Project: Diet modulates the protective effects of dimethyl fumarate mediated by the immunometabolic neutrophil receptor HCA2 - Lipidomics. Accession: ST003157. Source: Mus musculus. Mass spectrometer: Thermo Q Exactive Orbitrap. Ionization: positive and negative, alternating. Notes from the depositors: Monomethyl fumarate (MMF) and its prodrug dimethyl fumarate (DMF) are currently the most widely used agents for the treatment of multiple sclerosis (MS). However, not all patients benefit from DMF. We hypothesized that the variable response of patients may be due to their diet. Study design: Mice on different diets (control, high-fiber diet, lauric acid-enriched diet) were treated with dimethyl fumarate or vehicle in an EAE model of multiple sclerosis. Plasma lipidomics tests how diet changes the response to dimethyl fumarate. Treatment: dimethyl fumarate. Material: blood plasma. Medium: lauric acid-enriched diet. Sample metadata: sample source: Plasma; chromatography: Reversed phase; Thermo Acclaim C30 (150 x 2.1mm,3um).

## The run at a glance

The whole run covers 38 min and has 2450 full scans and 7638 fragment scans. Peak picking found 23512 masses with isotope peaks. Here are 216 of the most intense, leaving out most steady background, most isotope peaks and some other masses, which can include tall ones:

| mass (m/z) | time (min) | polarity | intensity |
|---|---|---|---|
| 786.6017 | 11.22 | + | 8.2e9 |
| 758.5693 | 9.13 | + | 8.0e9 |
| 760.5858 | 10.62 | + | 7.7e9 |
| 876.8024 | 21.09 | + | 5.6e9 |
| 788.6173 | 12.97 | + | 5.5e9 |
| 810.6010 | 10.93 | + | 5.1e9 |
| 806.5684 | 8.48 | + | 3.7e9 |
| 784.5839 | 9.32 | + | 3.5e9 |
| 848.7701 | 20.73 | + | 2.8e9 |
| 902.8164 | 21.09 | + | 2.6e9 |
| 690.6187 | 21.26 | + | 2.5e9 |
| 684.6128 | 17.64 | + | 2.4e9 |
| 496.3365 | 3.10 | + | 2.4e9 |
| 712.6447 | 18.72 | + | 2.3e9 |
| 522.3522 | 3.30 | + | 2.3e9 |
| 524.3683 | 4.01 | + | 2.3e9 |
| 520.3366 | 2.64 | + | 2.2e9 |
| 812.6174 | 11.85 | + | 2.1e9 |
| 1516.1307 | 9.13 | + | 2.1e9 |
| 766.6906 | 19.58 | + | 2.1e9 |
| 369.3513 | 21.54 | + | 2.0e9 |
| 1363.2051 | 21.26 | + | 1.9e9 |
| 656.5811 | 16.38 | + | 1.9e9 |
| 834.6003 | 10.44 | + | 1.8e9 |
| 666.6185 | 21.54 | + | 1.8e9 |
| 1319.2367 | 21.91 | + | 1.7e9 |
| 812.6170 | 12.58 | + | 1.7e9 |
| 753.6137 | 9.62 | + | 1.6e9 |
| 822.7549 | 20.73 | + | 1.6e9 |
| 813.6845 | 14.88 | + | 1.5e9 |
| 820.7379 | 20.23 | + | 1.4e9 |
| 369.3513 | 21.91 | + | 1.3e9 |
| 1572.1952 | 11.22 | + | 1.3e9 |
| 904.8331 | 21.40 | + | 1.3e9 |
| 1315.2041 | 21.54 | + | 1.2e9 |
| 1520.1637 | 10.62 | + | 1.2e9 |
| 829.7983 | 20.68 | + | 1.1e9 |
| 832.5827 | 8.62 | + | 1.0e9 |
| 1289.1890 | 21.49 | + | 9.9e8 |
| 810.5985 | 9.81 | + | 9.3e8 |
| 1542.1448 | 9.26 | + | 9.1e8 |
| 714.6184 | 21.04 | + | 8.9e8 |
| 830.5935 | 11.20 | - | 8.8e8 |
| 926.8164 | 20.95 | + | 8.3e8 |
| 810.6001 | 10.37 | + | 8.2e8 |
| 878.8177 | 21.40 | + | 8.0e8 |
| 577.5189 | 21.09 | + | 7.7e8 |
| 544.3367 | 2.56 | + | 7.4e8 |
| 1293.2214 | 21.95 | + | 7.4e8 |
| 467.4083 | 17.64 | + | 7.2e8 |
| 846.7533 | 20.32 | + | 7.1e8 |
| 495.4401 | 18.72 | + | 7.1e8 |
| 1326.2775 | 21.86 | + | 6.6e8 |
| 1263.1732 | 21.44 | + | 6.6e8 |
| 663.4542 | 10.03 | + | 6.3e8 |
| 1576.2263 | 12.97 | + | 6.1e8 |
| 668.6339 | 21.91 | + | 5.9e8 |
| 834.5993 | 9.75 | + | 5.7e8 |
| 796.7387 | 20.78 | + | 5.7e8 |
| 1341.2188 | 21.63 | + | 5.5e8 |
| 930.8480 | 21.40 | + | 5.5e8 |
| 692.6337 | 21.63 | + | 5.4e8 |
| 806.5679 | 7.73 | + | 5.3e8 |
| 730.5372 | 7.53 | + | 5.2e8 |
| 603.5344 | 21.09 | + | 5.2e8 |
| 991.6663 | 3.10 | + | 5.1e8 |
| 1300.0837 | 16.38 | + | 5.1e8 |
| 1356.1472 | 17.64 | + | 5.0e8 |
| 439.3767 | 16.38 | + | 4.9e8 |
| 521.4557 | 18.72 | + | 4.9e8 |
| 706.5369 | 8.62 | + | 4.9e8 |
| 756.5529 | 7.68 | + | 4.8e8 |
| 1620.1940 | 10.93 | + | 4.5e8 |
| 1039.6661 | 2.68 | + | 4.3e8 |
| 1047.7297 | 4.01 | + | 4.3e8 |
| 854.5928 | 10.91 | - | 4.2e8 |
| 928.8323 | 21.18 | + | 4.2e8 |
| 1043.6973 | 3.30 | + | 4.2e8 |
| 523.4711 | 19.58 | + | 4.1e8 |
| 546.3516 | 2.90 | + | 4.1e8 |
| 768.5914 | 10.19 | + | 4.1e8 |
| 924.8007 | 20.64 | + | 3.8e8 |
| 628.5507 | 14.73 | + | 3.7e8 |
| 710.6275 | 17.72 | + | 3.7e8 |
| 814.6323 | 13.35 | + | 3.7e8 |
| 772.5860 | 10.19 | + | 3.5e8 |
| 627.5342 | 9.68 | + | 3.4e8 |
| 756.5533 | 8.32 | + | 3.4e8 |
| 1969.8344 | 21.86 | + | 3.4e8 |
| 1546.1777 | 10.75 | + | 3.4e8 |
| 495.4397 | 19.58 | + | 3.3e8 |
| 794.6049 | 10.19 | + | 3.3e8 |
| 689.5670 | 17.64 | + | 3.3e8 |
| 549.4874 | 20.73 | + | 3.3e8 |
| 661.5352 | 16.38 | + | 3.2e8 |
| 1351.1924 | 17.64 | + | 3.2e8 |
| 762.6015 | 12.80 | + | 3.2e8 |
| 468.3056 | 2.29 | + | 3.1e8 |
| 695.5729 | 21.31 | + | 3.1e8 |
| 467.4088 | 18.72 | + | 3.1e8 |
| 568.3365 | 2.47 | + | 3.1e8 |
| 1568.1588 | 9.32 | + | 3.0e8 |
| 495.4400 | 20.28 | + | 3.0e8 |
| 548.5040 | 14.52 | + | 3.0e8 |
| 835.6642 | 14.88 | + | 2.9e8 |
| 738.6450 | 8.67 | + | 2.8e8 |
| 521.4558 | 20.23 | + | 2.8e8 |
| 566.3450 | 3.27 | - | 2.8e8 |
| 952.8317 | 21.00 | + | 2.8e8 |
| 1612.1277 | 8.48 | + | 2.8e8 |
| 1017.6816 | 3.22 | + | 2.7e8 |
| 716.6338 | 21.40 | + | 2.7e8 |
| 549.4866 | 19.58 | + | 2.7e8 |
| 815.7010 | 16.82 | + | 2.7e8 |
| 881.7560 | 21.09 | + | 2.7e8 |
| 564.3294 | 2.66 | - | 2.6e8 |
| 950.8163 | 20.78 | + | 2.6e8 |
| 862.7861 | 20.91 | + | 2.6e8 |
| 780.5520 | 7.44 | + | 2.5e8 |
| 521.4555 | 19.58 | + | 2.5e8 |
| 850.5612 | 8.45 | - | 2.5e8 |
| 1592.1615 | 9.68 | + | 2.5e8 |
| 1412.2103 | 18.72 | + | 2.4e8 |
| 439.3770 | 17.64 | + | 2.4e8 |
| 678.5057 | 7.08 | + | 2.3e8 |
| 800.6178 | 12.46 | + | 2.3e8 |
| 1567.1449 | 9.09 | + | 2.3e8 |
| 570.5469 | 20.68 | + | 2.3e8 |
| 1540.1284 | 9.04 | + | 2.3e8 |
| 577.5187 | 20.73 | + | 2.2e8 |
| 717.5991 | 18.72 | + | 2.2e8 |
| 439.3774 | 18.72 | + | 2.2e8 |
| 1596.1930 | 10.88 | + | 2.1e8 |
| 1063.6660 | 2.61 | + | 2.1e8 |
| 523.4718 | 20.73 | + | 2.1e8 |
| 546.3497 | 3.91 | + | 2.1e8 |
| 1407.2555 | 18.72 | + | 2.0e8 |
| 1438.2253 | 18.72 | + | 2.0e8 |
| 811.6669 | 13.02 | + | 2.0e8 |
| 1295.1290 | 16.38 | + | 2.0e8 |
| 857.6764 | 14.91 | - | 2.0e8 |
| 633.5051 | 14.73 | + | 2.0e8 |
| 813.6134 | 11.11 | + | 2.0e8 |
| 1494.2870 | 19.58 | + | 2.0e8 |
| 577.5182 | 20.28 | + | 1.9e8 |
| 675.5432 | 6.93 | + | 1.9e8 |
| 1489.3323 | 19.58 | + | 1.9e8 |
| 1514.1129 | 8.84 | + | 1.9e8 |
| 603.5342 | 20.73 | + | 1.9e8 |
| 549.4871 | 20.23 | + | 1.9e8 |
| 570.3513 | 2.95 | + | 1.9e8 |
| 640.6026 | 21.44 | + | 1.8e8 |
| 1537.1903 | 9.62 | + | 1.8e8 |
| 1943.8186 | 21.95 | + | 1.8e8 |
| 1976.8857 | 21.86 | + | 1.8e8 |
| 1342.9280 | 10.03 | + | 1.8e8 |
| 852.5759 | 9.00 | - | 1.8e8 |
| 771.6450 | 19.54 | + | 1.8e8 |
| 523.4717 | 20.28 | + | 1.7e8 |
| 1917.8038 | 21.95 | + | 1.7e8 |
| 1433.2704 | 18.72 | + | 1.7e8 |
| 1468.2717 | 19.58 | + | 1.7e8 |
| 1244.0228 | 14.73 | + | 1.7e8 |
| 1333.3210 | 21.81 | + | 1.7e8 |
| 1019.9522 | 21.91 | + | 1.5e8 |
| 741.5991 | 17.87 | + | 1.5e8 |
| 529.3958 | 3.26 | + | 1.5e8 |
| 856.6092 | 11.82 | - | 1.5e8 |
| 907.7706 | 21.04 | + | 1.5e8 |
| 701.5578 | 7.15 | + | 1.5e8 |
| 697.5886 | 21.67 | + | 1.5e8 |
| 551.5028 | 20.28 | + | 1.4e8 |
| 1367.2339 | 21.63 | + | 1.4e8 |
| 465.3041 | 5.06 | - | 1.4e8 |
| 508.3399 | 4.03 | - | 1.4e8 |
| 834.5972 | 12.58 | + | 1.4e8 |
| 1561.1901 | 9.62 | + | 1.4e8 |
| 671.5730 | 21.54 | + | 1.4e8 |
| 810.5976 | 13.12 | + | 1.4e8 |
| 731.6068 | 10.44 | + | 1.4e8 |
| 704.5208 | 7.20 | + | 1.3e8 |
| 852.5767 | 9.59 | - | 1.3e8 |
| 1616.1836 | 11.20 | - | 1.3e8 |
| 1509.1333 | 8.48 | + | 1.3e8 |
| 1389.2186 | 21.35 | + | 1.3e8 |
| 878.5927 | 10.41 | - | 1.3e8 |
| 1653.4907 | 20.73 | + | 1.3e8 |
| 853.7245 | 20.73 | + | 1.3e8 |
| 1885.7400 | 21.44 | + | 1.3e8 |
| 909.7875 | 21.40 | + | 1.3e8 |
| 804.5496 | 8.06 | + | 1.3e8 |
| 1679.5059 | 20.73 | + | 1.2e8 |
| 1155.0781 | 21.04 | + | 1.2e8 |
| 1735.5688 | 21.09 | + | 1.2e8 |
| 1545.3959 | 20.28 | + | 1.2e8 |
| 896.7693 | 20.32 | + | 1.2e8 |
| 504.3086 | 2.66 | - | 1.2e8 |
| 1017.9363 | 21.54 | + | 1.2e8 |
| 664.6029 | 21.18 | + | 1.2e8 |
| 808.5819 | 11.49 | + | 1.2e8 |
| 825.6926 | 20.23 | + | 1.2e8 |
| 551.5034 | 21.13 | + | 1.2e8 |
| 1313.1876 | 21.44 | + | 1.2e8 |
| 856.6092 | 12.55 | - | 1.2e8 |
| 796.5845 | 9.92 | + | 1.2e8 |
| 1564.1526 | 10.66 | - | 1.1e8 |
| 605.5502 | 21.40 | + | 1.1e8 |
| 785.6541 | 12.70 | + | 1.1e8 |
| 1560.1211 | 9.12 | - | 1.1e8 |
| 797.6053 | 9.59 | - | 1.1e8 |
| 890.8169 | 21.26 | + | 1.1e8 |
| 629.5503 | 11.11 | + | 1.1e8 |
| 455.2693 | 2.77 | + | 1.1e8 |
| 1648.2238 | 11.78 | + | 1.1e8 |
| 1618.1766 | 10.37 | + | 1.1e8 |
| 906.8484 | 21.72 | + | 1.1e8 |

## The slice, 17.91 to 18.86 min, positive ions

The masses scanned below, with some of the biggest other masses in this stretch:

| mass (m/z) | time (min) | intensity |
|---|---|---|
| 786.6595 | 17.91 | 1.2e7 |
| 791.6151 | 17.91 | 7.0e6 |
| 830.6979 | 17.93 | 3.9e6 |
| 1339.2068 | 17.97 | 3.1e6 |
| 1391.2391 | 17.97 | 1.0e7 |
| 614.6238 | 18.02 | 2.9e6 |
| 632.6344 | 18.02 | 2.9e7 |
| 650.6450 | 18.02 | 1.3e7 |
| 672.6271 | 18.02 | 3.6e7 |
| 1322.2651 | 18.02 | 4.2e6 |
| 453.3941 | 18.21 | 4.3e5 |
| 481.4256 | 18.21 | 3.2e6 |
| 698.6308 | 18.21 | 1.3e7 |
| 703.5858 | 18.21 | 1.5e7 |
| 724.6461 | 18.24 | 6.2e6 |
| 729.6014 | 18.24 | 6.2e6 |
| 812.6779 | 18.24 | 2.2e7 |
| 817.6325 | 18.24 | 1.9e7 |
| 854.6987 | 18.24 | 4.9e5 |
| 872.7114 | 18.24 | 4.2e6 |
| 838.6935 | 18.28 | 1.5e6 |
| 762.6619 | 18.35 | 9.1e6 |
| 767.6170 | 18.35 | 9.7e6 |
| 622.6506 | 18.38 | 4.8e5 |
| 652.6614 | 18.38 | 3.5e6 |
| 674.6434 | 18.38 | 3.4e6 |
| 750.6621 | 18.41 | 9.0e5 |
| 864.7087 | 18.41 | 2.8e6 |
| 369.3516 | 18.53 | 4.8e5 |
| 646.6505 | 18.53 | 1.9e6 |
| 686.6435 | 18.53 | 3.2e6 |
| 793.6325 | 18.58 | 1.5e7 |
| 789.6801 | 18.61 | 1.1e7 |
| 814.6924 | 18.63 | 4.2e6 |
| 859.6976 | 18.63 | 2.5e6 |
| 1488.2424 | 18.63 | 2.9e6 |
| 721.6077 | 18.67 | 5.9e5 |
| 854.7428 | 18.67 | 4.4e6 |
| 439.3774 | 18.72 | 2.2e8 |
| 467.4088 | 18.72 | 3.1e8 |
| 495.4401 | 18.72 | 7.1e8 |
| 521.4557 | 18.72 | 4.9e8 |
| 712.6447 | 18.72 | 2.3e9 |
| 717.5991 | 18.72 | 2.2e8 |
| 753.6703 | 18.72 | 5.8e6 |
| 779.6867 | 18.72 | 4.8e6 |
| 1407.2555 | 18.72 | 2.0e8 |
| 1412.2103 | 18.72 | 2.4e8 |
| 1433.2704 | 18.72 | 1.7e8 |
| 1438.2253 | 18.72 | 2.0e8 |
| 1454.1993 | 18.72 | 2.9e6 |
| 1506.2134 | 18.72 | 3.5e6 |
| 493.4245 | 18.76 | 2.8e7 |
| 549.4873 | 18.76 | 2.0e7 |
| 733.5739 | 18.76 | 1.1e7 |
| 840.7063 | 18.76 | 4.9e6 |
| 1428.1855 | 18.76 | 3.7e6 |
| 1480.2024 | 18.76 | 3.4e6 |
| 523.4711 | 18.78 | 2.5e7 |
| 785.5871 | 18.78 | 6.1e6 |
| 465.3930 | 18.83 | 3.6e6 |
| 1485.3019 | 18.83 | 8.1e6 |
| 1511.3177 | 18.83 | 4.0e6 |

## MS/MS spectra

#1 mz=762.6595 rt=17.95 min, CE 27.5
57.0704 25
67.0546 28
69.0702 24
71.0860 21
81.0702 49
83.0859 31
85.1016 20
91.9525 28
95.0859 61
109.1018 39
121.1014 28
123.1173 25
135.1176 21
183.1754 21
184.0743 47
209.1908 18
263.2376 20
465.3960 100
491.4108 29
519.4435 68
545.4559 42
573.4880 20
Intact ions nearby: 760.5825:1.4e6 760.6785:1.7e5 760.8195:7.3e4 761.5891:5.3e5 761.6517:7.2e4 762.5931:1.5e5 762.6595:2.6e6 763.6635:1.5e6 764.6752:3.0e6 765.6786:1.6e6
[M+NH4]+ of TG 44:3, C47H84O6 (rule-based lipid annotation).
Assigned peaks:
573.4880 C37H65O4+
545.4559 C35H61O4+
519.4435 C33H59O4+
491.4108 C31H55O4+
465.3960 C29H53O4+
263.2376 C18H31O+
209.1908 C14H25O+
183.1754 C12H23O+
135.1176 C10H15+
123.1173 C9H15+
121.1014 C9H13+
109.1018 C8H13+
95.0859 C7H11+
85.1016 C6H13+
83.0859 C6H11+
81.0702 C6H9+
71.0860 C5H11+
69.0702 C5H9+
67.0546 C5H7+
57.0704 C4H9+

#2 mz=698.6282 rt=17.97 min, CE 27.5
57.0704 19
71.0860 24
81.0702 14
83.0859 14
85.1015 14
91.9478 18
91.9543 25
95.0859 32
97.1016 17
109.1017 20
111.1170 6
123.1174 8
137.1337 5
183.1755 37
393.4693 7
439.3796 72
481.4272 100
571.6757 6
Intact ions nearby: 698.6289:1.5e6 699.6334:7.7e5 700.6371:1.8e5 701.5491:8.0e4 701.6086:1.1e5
Level 3: TG 39:0 | C42H80O6 | [M+NH4]+.
Assigned peaks:
481.4272 C30H57O4+
439.3796 C27H51O4+
183.1755 C12H23O+
137.1337 C10H17+
123.1174 C9H15+
111.1170 C8H15+
109.1017 C8H13+
97.1016 C7H13+
95.0859 C7H11+
85.1015 C6H13+
83.0859 C6H11+
81.0702 C6H9+
71.0860 C5H11+
57.0704 C4H9+

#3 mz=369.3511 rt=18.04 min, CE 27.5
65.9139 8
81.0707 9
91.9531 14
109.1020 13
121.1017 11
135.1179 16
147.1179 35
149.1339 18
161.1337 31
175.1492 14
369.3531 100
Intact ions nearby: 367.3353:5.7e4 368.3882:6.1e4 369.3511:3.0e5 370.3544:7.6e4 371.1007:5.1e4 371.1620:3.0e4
The ion is C27H45+. (p = 0.98).
Assigned peaks:
369.3531 C27H45+ precursor
175.1492 C13H19+
161.1337 C12H17+
149.1339 C11H17+
147.1179 C11H15+
135.1179 C10H15+
121.1017 C9H13+
109.1020 C8H13+
81.0707 C6H9+
Possible structures for C27H44 [M+H]+ (probability):
CC(C)CCCC(C)C1CCC2C3=C(CCC21C)C1(C)CCCCC1=CC3: 0.26
none of these: 0.74

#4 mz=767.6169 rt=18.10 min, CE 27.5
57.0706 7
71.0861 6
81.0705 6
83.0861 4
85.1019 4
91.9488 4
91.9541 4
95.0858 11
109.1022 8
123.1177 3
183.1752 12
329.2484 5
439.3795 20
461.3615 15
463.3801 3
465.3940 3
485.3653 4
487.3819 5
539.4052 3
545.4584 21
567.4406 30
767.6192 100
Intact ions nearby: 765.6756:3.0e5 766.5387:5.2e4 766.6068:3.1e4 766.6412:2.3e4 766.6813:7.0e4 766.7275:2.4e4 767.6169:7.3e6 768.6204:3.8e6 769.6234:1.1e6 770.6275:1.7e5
Appears at about the same time as scan 1, and together they fit one molecule, C47H84O6, as [M+NH4]+ there and [M+Na]+ here. So this ion is probably C47H84NaO6+.
Assigned peaks:
767.6192 C47H84NaO6+ precursor
567.4406 C35H60NaO4+
539.4052 C33H56NaO4+
487.3819 C31H51O4+
183.1752 C12H23O+
123.1177 C9H15+
109.1022 C8H13+
95.0858 C7H11+
85.1019 C6H13+
83.0861 C6H11+
81.0705 C6H9+
71.0861 C5H11+
57.0706 C4H9+

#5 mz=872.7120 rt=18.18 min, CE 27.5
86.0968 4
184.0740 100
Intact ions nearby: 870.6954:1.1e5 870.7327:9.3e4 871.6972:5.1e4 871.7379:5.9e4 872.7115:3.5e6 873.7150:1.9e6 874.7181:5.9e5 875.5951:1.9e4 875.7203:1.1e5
Likely formula C50H98NO8P ([M+H]+, ion C50H99NO8P+). (p = 1.00). Likely class: Glycerophospholipids.
Assigned peaks:
184.0740 C5H15NO4P+

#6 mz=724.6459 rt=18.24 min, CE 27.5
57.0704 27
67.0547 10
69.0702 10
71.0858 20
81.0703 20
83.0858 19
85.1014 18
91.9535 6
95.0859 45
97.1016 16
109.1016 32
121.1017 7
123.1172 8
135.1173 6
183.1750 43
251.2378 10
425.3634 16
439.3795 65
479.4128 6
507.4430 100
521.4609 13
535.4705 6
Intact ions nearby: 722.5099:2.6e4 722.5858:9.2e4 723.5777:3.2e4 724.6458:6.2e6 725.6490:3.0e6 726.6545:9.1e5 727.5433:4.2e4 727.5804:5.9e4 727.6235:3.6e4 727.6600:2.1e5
Level 3: TG 41:1 | C44H82O6 | [M+NH4]+.
Assigned peaks:
535.4705 C34H63O4+
521.4609 C33H61O4+
507.4430 C32H59O4+
479.4128 C30H55O4+
439.3795 C27H51O4+
425.3634 C26H49O4+
251.2378 C17H31O+
183.1750 C12H23O+
135.1173 C10H15+
123.1172 C9H15+
121.1017 C9H13+
109.1016 C8H13+
97.1016 C7H13+
95.0859 C7H11+
85.1014 C6H13+
83.0858 C6H11+
81.0703 C6H9+
71.0858 C5H11+
69.0702 C5H9+
67.0547 C5H7+
57.0704 C4H9+

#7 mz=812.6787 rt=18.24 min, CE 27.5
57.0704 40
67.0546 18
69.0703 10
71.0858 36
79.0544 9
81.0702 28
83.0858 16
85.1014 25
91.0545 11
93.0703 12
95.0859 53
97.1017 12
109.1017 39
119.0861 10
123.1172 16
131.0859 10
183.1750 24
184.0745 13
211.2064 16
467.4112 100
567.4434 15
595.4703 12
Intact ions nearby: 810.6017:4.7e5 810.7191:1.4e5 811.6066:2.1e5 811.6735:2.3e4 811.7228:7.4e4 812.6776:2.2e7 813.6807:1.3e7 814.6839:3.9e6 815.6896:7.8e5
triacylglycerol; TG 48:6; C51H86O6; [M+NH4]+. Sum composition; the individual chains are not resolved.
Assigned peaks:
595.4703 C39H63O4+
567.4434 C37H59O4+
467.4112 C29H55O4+
211.2064 C14H27O+
183.1750 C12H23O+
131.0859 C10H11+
123.1172 C9H15+
119.0861 C9H11+
109.1017 C8H13+
97.1017 C7H13+
95.0859 C7H11+
93.0703 C7H9+
91.0545 C7H7+
85.1014 C6H13+
83.0858 C6H11+
81.0702 C6H9+
79.0544 C6H7+
71.0858 C5H11+
69.0703 C5H9+
67.0546 C5H7+
57.0704 C4H9+

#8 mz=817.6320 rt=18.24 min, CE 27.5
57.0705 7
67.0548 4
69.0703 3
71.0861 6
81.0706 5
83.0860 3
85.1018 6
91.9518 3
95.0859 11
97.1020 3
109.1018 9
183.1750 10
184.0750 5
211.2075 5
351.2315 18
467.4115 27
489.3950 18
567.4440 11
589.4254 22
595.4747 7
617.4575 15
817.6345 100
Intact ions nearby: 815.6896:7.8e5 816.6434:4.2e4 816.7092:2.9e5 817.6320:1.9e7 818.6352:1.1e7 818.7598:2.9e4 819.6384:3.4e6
Elutes with scan 7, and the two masses fit one molecule, C51H86O6, as [M+NH4]+ there and [M+Na]+ here. So this ion is probably C51H86NaO6+.
Assigned peaks:
817.6345 C51H86NaO6+ precursor
617.4575 C39H62NaO4+
589.4254 C37H58NaO4+
211.2075 C14H27O+
183.1750 C12H23O+
109.1018 C8H13+
97.1020 C7H13+
95.0859 C7H11+
85.1018 C6H13+
83.0860 C6H11+
81.0706 C6H9+
71.0861 C5H11+
69.0703 C5H9+
67.0548 C5H7+
57.0705 C4H9+

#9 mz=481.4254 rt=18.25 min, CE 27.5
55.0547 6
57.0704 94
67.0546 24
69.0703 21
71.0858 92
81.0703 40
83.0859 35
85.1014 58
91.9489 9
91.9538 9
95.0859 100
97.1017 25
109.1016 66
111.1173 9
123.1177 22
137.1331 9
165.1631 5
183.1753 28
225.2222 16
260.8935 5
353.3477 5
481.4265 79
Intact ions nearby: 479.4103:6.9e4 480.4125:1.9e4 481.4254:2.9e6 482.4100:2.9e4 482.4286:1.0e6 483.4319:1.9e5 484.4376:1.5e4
This mass peaks at the same time as that of scan 2, which has this ion among its fragments, so it may be a piece broken off in the ion source. Without that clue: Tentative composition C30H57O4+.
Assigned peaks:
481.4265 C30H57O4+ precursor
225.2222 C15H29O+
183.1753 C12H23O+
165.1631 C12H21+
137.1331 C10H17+
123.1177 C9H15+
111.1173 C8H15+
109.1016 C8H13+
97.1017 C7H13+
95.0859 C7H11+
85.1014 C6H13+
83.0859 C6H11+
81.0703 C6H9+
71.0858 C5H11+
69.0703 C5H9+
67.0546 C5H7+
57.0704 C4H9+
55.0547 C4H7+

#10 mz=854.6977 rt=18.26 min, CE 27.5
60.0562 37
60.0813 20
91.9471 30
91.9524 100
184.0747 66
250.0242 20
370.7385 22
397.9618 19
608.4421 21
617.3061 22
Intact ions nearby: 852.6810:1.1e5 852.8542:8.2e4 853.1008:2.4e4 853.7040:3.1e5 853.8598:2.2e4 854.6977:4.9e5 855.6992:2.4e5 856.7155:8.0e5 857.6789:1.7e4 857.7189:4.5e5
Level 3: PC O-42:3 | C50H96NO7P | [M+H]+. Only the total of carbons and double bonds is known.
Assigned peaks:
184.0747 C5H15NO4P+
60.0813 C3H10N+

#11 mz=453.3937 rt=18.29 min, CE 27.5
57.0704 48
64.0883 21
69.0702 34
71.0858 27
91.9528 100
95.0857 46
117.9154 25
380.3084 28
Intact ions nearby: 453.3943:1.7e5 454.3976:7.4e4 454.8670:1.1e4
Fragments with one fitting formula: 95.0857 C7H11+, 71.0858 C5H11+, 69.0702 C5H9+, 57.0704 C4H9+. No confident formula. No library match.

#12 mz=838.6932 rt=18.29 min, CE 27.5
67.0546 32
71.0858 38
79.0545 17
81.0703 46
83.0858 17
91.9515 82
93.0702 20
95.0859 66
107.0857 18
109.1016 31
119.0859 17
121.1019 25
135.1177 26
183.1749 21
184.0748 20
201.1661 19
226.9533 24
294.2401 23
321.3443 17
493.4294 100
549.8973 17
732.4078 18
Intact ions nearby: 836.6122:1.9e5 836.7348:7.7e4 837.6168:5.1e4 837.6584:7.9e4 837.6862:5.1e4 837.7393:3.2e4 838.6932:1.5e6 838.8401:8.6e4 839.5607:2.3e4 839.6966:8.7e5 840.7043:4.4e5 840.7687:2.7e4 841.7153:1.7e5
The ion is C53H92NO6+. (p = 0.94).
Assigned peaks:
201.1661 C15H21+
183.1749 C12H23O+
135.1177 C10H15+
121.1019 C9H13+
119.0859 C9H11+
109.1016 C8H13+
107.0857 C8H11+
95.0859 C7H11+
93.0702 C7H9+
83.0858 C6H11+
81.0703 C6H9+
79.0545 C6H7+
71.0858 C5H11+
67.0546 C5H7+

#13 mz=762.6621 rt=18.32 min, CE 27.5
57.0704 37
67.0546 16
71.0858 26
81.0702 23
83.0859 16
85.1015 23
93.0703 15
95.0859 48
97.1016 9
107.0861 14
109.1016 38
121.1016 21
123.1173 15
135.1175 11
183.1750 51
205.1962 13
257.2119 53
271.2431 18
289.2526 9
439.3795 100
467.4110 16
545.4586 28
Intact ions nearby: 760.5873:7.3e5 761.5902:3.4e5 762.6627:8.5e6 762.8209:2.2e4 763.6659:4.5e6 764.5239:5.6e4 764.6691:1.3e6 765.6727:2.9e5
Lipid: TG 44:3 (C47H84O6, [M+NH4]+).
Assigned peaks:
545.4586 C35H61O4+
467.4110 C29H55O4+
439.3795 C27H51O4+
289.2526 C20H33O+
271.2431 C20H31+
257.2119 C15H29O3+
205.1962 C15H25+
183.1750 C12H23O+
135.1175 C10H15+
123.1173 C9H15+
121.1016 C9H13+
109.1016 C8H13+
107.0861 C8H11+
97.1016 C7H13+
95.0859 C7H11+
93.0703 C7H9+
85.1015 C6H13+
83.0859 C6H11+
81.0702 C6H9+
71.0858 C5H11+
67.0546 C5H7+
57.0704 C4H9+

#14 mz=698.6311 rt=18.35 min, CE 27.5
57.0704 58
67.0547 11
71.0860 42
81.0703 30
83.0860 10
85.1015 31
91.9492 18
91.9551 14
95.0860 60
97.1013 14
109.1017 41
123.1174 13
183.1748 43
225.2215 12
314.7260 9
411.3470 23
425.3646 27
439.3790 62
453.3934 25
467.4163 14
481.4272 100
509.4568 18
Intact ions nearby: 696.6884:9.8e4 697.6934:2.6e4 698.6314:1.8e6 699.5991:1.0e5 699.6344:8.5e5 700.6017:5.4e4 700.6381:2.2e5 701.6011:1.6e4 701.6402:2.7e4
triacylglycerol; TG 39:0; C42H80O6; [M+NH4]+.
Assigned peaks:
509.4568 C32H61O4+
481.4272 C30H57O4+
453.3934 C28H53O4+
439.3790 C27H51O4+
425.3646 C26H49O4+
411.3470 C25H47O4+
225.2215 C15H29O+
183.1748 C12H23O+
123.1174 C9H15+
109.1017 C8H13+
97.1013 C7H13+
95.0860 C7H11+
85.1015 C6H13+
83.0860 C6H11+
81.0703 C6H9+
71.0860 C5H11+
67.0547 C5H7+
57.0704 C4H9+

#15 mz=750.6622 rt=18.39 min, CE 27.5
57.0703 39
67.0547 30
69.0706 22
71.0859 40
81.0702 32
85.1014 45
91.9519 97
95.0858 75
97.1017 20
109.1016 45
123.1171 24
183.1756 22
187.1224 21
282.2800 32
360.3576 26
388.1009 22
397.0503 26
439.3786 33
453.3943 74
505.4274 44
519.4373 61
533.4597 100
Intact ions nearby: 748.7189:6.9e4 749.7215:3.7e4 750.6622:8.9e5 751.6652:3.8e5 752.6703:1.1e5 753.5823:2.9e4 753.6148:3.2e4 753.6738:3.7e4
The ion is C46H88NO6+. (p = 0.99). Likely class: Glycerolipids.
Assigned peaks:
533.4597 C34H61O4+
505.4274 C32H57O4+
453.3943 C28H53O4+
439.3786 C27H51O4+
282.2800 C18H36NO+
183.1756 C12H23O+
123.1171 C9H15+
109.1016 C8H13+
97.1017 C7H13+
95.0858 C7H11+
85.1014 C6H13+
81.0702 C6H9+
71.0859 C5H11+
69.0706 C5H9+
67.0547 C5H7+
57.0703 C4H9+

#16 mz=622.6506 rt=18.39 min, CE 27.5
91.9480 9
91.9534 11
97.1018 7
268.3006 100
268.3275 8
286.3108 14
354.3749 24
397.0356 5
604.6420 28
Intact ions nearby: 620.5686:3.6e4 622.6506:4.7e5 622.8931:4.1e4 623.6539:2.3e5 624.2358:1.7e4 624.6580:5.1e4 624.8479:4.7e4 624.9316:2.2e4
Likely formula C41H83NO2 ([M+H]+, ion C41H84NO2+). (p = 0.97). Likely class: Fatty Acyls.
Assigned peaks:
604.6420 C41H82NO+ (H2O lost)
354.3749 C23H48NO+
286.3108 C18H40NO+
268.3006 C18H38N+
97.1018 C7H13+
Possible structures for C41H83NO2 [M+H]+ (probability):
CCCCCCCCCCCCCCCCCCCCCCC(=O)NC(C)C(O)CCCCCCCCCCCCCCC (in silico): 0.19
none of these: 0.81

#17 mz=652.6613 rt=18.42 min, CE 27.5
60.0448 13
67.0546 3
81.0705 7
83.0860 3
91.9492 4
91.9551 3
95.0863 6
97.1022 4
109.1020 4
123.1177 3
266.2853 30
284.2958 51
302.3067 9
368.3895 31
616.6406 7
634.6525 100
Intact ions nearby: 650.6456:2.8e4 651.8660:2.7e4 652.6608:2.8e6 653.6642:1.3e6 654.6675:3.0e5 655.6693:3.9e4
[M+H]+ of Cer 42:0;O2, C42H85NO3; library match, given at the level the spectrum supports.
Assigned peaks:
634.6525 C42H84NO2+ (H2O lost)
616.6406 C42H82NO+ (2 H2O lost)
368.3895 C24H50NO+
302.3067 C18H40NO2+
284.2958 C18H38NO+
266.2853 C18H36N+
123.1177 C9H15+
109.1020 C8H13+
97.1022 C7H13+
95.0863 C7H11+

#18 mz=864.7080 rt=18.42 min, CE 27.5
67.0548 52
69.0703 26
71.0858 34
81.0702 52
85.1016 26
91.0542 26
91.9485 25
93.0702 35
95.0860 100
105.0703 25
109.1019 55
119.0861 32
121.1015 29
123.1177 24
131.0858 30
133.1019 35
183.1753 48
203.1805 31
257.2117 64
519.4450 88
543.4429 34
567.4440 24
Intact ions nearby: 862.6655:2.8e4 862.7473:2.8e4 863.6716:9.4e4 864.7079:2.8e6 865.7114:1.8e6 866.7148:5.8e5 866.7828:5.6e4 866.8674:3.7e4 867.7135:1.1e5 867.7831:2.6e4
Lipid: TG 52:8 (C55H90O6, [M+NH4]+). Only the total of carbons and double bonds is known.
Assigned peaks:
567.4440 C37H59O4+
543.4429 C35H59O4+
519.4450 C33H59O4+
257.2117 C15H29O3+
203.1805 C15H23+
183.1753 C12H23O+
133.1019 C10H13+
131.0858 C10H11+
123.1177 C9H15+
121.1015 C9H13+
119.0861 C9H11+
109.1019 C8H13+
105.0703 C8H9+
95.0860 C7H11+
93.0702 C7H9+
91.0542 C7H7+
85.1016 C6H13+
81.0702 C6H9+
71.0858 C5H11+
69.0703 C5H9+
67.0548 C5H7+

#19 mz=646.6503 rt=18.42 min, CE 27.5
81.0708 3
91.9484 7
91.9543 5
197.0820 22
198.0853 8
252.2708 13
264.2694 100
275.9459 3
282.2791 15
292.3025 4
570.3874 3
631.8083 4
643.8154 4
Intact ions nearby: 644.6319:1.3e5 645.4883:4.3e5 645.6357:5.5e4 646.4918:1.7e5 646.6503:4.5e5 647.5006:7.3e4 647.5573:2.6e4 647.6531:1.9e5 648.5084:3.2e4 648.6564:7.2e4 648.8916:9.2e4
[M+H-H2O]+ of Cer 18:1;O2/25:0, C43H85NO3 (rule-based lipid annotation). Double-bond positions are not determined.
Assigned peaks:
292.3025 C20H38N+
282.2791 C18H36NO+
264.2694 C18H34N+
252.2708 C17H34N+

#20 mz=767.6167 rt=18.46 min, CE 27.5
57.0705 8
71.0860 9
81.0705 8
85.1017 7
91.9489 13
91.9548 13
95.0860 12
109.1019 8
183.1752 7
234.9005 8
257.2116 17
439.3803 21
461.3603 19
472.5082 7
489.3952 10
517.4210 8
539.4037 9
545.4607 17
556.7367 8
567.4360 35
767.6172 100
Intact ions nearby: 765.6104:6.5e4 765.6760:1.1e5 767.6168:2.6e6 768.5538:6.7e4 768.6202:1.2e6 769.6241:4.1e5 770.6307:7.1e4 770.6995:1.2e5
This mass peaks at the same time as that of scan 1, and together they fit one molecule, C47H84O6, as [M+NH4]+ there and [M+Na]+ here. The ion is then C47H84NaO6+.
Assigned peaks:
767.6172 C47H84NaO6+ precursor
567.4360 C35H60NaO4+
545.4607 C35H61O4+
517.4210 C31H58NaO4+
461.3603 C27H50NaO4+
257.2116 C15H29O3+
183.1752 C12H23O+
109.1019 C8H13+
95.0860 C7H11+
85.1017 C6H13+
81.0705 C6H9+
71.0860 C5H11+
57.0705 C4H9+

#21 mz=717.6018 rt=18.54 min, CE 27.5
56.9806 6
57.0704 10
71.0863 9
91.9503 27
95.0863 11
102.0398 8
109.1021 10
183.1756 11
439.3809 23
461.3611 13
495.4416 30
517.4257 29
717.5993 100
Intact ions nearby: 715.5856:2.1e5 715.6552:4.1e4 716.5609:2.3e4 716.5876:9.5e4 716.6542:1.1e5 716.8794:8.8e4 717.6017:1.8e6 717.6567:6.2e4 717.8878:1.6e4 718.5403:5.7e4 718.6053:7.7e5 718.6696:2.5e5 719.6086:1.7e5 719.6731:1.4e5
Likely formula C43H82O6 ([M+Na]+, ion C43H82NaO6+). (p = 0.95). Likely class: Glycerolipids.
Assigned peaks:
717.5993 C43H82NaO6+ precursor
517.4257 C31H58NaO4+
461.3611 C27H50NaO4+
183.1756 C12H23O+
109.1021 C8H13+
95.0863 C7H11+
71.0863 C5H11+
57.0704 C4H9+

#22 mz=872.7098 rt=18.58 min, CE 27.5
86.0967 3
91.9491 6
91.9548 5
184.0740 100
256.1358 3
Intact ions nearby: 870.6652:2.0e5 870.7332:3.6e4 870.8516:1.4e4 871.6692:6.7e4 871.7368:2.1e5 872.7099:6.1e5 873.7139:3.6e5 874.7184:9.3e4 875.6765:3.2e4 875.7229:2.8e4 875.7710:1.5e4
PC 42:1, C50H98NO8P, [M+H]+; phosphatidylcholine by its class-specific fragments.
Assigned peaks:
184.0740 C5H15NO4P+

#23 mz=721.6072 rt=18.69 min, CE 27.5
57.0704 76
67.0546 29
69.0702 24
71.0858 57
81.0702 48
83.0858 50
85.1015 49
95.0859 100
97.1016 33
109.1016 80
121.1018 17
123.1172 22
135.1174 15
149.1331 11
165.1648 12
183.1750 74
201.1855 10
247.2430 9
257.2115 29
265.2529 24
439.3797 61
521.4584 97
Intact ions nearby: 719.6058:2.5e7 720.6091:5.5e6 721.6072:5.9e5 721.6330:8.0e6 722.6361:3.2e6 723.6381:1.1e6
Fragments with one fitting formula: 165.1648 C12H21+, 149.1331 C11H17+, 135.1174 C10H15+, 123.1172 C9H15+, 121.1018 C9H13+, 109.1016 C8H13+, 97.1016 C7H13+, 95.0859 C7H11+, 85.1015 C6H13+, 83.0858 C6H11+, 81.0702 C6H9+, 71.0858 C5H11+, 69.0702 C5H9+, 67.0546 C5H7+, 57.0704 C4H9+. Formula candidates: C48H81O4+ 0.13. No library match. The spectrum may be mixed.

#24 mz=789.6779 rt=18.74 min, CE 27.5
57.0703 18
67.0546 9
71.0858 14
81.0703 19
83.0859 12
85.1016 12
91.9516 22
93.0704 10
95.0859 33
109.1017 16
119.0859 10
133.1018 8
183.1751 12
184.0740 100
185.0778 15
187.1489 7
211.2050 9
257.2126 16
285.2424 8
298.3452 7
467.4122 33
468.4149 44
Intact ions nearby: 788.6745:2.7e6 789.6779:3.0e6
Fragments with one fitting formula: 133.1018 C10H13+, 119.0859 C9H11+, 109.1017 C8H13+, 95.0859 C7H11+, 93.0704 C7H9+, 85.1016 C6H13+, 83.0859 C6H11+, 81.0703 C6H9+, 71.0858 C5H11+, 67.0546 C5H7+, 57.0703 C4H9+. No confident formula. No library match.

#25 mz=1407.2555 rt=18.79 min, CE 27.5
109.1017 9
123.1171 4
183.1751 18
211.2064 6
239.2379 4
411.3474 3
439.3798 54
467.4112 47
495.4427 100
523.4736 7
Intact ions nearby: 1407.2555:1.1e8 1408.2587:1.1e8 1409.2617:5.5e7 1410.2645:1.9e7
This mass peaks at the same time as that of scan 21, and together they fit one molecule, C43H82O6, as [M+Na]+ there and [2M+NH4]+ here. That would make the ion C86H168NO12+.
Assigned peaks:
495.4427 C31H59O4+
467.4112 C29H55O4+
439.3798 C27H51O4+
239.2379 C16H31O+
211.2064 C14H27O+
183.1751 C12H23O+
109.1017 C8H13+

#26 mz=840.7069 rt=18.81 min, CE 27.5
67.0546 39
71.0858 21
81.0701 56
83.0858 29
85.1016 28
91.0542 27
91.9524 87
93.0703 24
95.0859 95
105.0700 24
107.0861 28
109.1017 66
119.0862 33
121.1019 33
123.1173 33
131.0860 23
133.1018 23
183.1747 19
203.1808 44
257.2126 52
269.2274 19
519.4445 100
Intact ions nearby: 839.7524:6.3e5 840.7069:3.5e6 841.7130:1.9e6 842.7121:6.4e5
Likely formula C53H90O6 ([M+NH4]+, ion C53H94NO6+). (p = 0.97). Likely class: Glycerolipids.
Assigned peaks:
519.4445 C33H59O4+
269.2274 C20H29+
257.2126 C15H29O3+
203.1808 C15H23+
183.1747 C12H23O+
133.1018 C10H13+
131.0860 C10H11+
123.1173 C9H15+
121.1019 C9H13+
119.0862 C9H11+
109.1017 C8H13+
107.0861 C8H11+
105.0700 C8H9+
95.0859 C7H11+
93.0703 C7H9+
91.0542 C7H7+
85.1016 C6H13+
83.0858 C6H11+
81.0701 C6H9+
71.0858 C5H11+
67.0546 C5H7+

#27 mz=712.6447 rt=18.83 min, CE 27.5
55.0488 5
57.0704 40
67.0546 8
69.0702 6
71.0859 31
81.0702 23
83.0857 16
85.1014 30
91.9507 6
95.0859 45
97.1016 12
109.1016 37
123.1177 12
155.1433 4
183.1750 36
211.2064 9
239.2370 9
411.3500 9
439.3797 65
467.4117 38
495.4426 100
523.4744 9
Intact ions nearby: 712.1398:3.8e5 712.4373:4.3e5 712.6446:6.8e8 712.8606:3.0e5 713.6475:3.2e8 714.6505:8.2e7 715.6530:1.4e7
This mass peaks at the same time as that of scan 21, and the two masses fit one molecule, C43H82O6, as [M+Na]+ there and [M+NH4]+ here. Level 3: TG 40:0 | C43H82O6 | [M+NH4]+. Only the total of carbons and double bonds is known.
Assigned peaks:
523.4744 C33H63O4+
495.4426 C31H59O4+
467.4117 C29H55O4+
439.3797 C27H51O4+
411.3500 C25H47O4+
239.2370 C16H31O+
211.2064 C14H27O+
183.1750 C12H23O+
155.1433 C10H19O+
123.1177 C9H15+
109.1016 C8H13+
97.1016 C7H13+
95.0859 C7H11+
85.1014 C6H13+
83.0857 C6H11+
81.0702 C6H9+
71.0859 C5H11+
69.0702 C5H9+
67.0546 C5H7+
57.0704 C4H9+

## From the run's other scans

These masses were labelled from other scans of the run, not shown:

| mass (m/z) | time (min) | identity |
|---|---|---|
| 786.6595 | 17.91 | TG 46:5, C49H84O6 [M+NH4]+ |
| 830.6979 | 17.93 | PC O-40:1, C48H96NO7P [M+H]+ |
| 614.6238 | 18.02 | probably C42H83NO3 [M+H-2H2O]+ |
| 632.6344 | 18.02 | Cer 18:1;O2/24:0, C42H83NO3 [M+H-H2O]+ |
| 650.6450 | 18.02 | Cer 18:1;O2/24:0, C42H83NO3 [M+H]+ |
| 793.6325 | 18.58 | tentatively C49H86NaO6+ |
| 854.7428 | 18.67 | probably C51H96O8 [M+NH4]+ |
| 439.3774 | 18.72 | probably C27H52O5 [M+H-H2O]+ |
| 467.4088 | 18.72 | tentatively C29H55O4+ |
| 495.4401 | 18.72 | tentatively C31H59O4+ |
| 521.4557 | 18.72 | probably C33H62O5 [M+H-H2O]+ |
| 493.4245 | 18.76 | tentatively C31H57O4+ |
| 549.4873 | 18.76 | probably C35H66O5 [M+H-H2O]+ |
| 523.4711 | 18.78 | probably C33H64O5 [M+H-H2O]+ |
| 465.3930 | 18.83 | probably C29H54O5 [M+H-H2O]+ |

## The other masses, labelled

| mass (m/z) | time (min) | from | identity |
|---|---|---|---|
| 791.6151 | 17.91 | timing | probably [M+Na]+ of the molecule that gives 786.6595 (TG 46:5) |
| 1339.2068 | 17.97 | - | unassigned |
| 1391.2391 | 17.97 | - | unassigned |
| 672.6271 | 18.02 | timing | probably [M+Na]+ of the molecule that gives 650.6450 (Cer 18:1;O2/24:0) |
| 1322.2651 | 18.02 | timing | probably [2M+Na]+ of the molecule that gives 650.6450 (Cer 18:1;O2/24:0) |
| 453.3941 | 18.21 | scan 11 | unassigned |
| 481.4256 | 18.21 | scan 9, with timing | C30H57O4+, probably an in-source fragment of the molecule that gives 698.6308 (TG 39:0) |
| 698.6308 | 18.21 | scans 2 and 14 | TG 39:0, C42H80O6 [M+NH4]+ |
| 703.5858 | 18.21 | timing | probably [M+Na]+ of the molecule that gives 698.6308 (TG 39:0) |
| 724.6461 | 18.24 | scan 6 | TG 41:1, C44H82O6 [M+NH4]+ |
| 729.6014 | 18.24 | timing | probably [M+Na]+ of the molecule that gives 724.6461 (TG 41:1) |
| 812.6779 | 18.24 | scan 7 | TG 48:6, C51H86O6 [M+NH4]+ |
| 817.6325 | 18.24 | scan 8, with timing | probably [M+Na]+ of the molecule that gives 812.6779 (TG 48:6) |
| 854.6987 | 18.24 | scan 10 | PC O-42:3, C50H96NO7P [M+H]+ |
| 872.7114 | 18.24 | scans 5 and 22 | PC 42:1, C50H98NO8P [M+H]+ |
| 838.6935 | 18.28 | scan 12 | C53H92NO6+ |
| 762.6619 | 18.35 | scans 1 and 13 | TG 44:3, C47H84O6 [M+NH4]+ |
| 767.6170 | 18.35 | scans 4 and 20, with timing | probably [M+Na]+ of the molecule that gives 762.6619 (TG 44:3) |
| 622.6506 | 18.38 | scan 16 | probably C41H83NO2 [M+H]+ |
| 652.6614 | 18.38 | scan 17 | putatively Cer 42:0;O2, C42H85NO3 [M+H]+ |
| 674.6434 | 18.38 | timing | probably [M+Na]+ of the molecule that gives 652.6614 (putatively Cer 42:0;O2) |
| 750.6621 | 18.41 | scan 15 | C46H88NO6+ |
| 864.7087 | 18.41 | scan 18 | TG 52:8, C55H90O6 [M+NH4]+ |
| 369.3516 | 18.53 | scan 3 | C27H45+ |
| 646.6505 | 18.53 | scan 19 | Cer 18:1;O2/25:0, C43H85NO3 [M+H-H2O]+ |
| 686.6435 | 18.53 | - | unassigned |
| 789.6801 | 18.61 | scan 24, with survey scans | probably an isotope peak of 788.6767 |
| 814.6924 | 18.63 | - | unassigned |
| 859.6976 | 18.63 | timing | probably [M+Na]+ of the molecule that gives 854.7428 (C51H96O8) |
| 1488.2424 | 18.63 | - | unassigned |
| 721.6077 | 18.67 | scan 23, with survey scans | probably an isotope peak of 717.5991 |
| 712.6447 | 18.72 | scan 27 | TG 40:0, C43H82O6 [M+NH4]+ |
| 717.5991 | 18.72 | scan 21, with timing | probably [M+Na]+ of the molecule that gives 712.6447 (TG 40:0) |
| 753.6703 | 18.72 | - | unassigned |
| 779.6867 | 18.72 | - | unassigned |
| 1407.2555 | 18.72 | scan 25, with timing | probably [2M+NH4]+ of the molecule that gives 712.6447 (TG 40:0) |
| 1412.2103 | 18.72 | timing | probably [2M+Na]+ of the molecule that gives 712.6447 (TG 40:0) |
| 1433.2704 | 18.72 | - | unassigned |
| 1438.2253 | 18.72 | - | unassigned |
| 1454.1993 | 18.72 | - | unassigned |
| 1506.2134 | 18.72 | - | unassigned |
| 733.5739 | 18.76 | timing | probably [M+K]+ of the molecule that gives 712.6447 (TG 40:0) |
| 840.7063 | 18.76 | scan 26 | probably C53H90O6 [M+NH4]+ |
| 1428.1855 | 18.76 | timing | probably [2M+K]+ of the molecule that gives 712.6447 (TG 40:0) |
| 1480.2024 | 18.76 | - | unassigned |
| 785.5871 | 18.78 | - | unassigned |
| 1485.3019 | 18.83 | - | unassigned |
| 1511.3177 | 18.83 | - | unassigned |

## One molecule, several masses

- At 17.91 min, 2 masses probably come from one molecule, TG 46:5 (C49H84O6): 786.6595 [M+NH4]+ and 791.6151 [M+Na]+.
- At 18.02 min, 3 masses probably come from one molecule, Cer 18:1;O2/24:0 (C42H83NO3): 650.6450 [M+H]+, 672.6271 [M+Na]+ and 1322.2651 [2M+Na]+.
- At 18.21 min, 3 masses probably come from one molecule, TG 39:0 (C42H80O6): 698.6308 [M+NH4]+, 703.5858 [M+Na]+ and 481.4256 fragment.
- At 18.24 min, 2 masses probably come from one molecule, TG 48:6 (C51H86O6): 812.6779 [M+NH4]+ and 817.6325 [M+Na]+.
- At 18.24 min, 2 masses probably come from one molecule, TG 41:1 (C44H82O6): 724.6461 [M+NH4]+ and 729.6014 [M+Na]+.
- At 18.35 min, 2 masses probably come from one molecule, TG 44:3 (C47H84O6): 762.6619 [M+NH4]+ and 767.6170 [M+Na]+.
- At 18.38 min, 2 masses probably come from one molecule, putatively Cer 42:0;O2 (C42H85NO3): 652.6614 [M+H]+ and 674.6434 [M+Na]+.
- At 18.67 min, 2 masses probably come from one molecule, C51H96O8: 854.7428 [M+NH4]+ and 859.6976 [M+Na]+.
- At 18.72 min, 6 masses probably come from one molecule, TG 40:0 (C43H82O6): 712.6447 [M+NH4]+, 717.5991 [M+Na]+, 733.5739 [M+K]+, 1412.2103 [2M+Na]+, 1407.2555 [2M+NH4]+ and 1428.1855 [2M+K]+.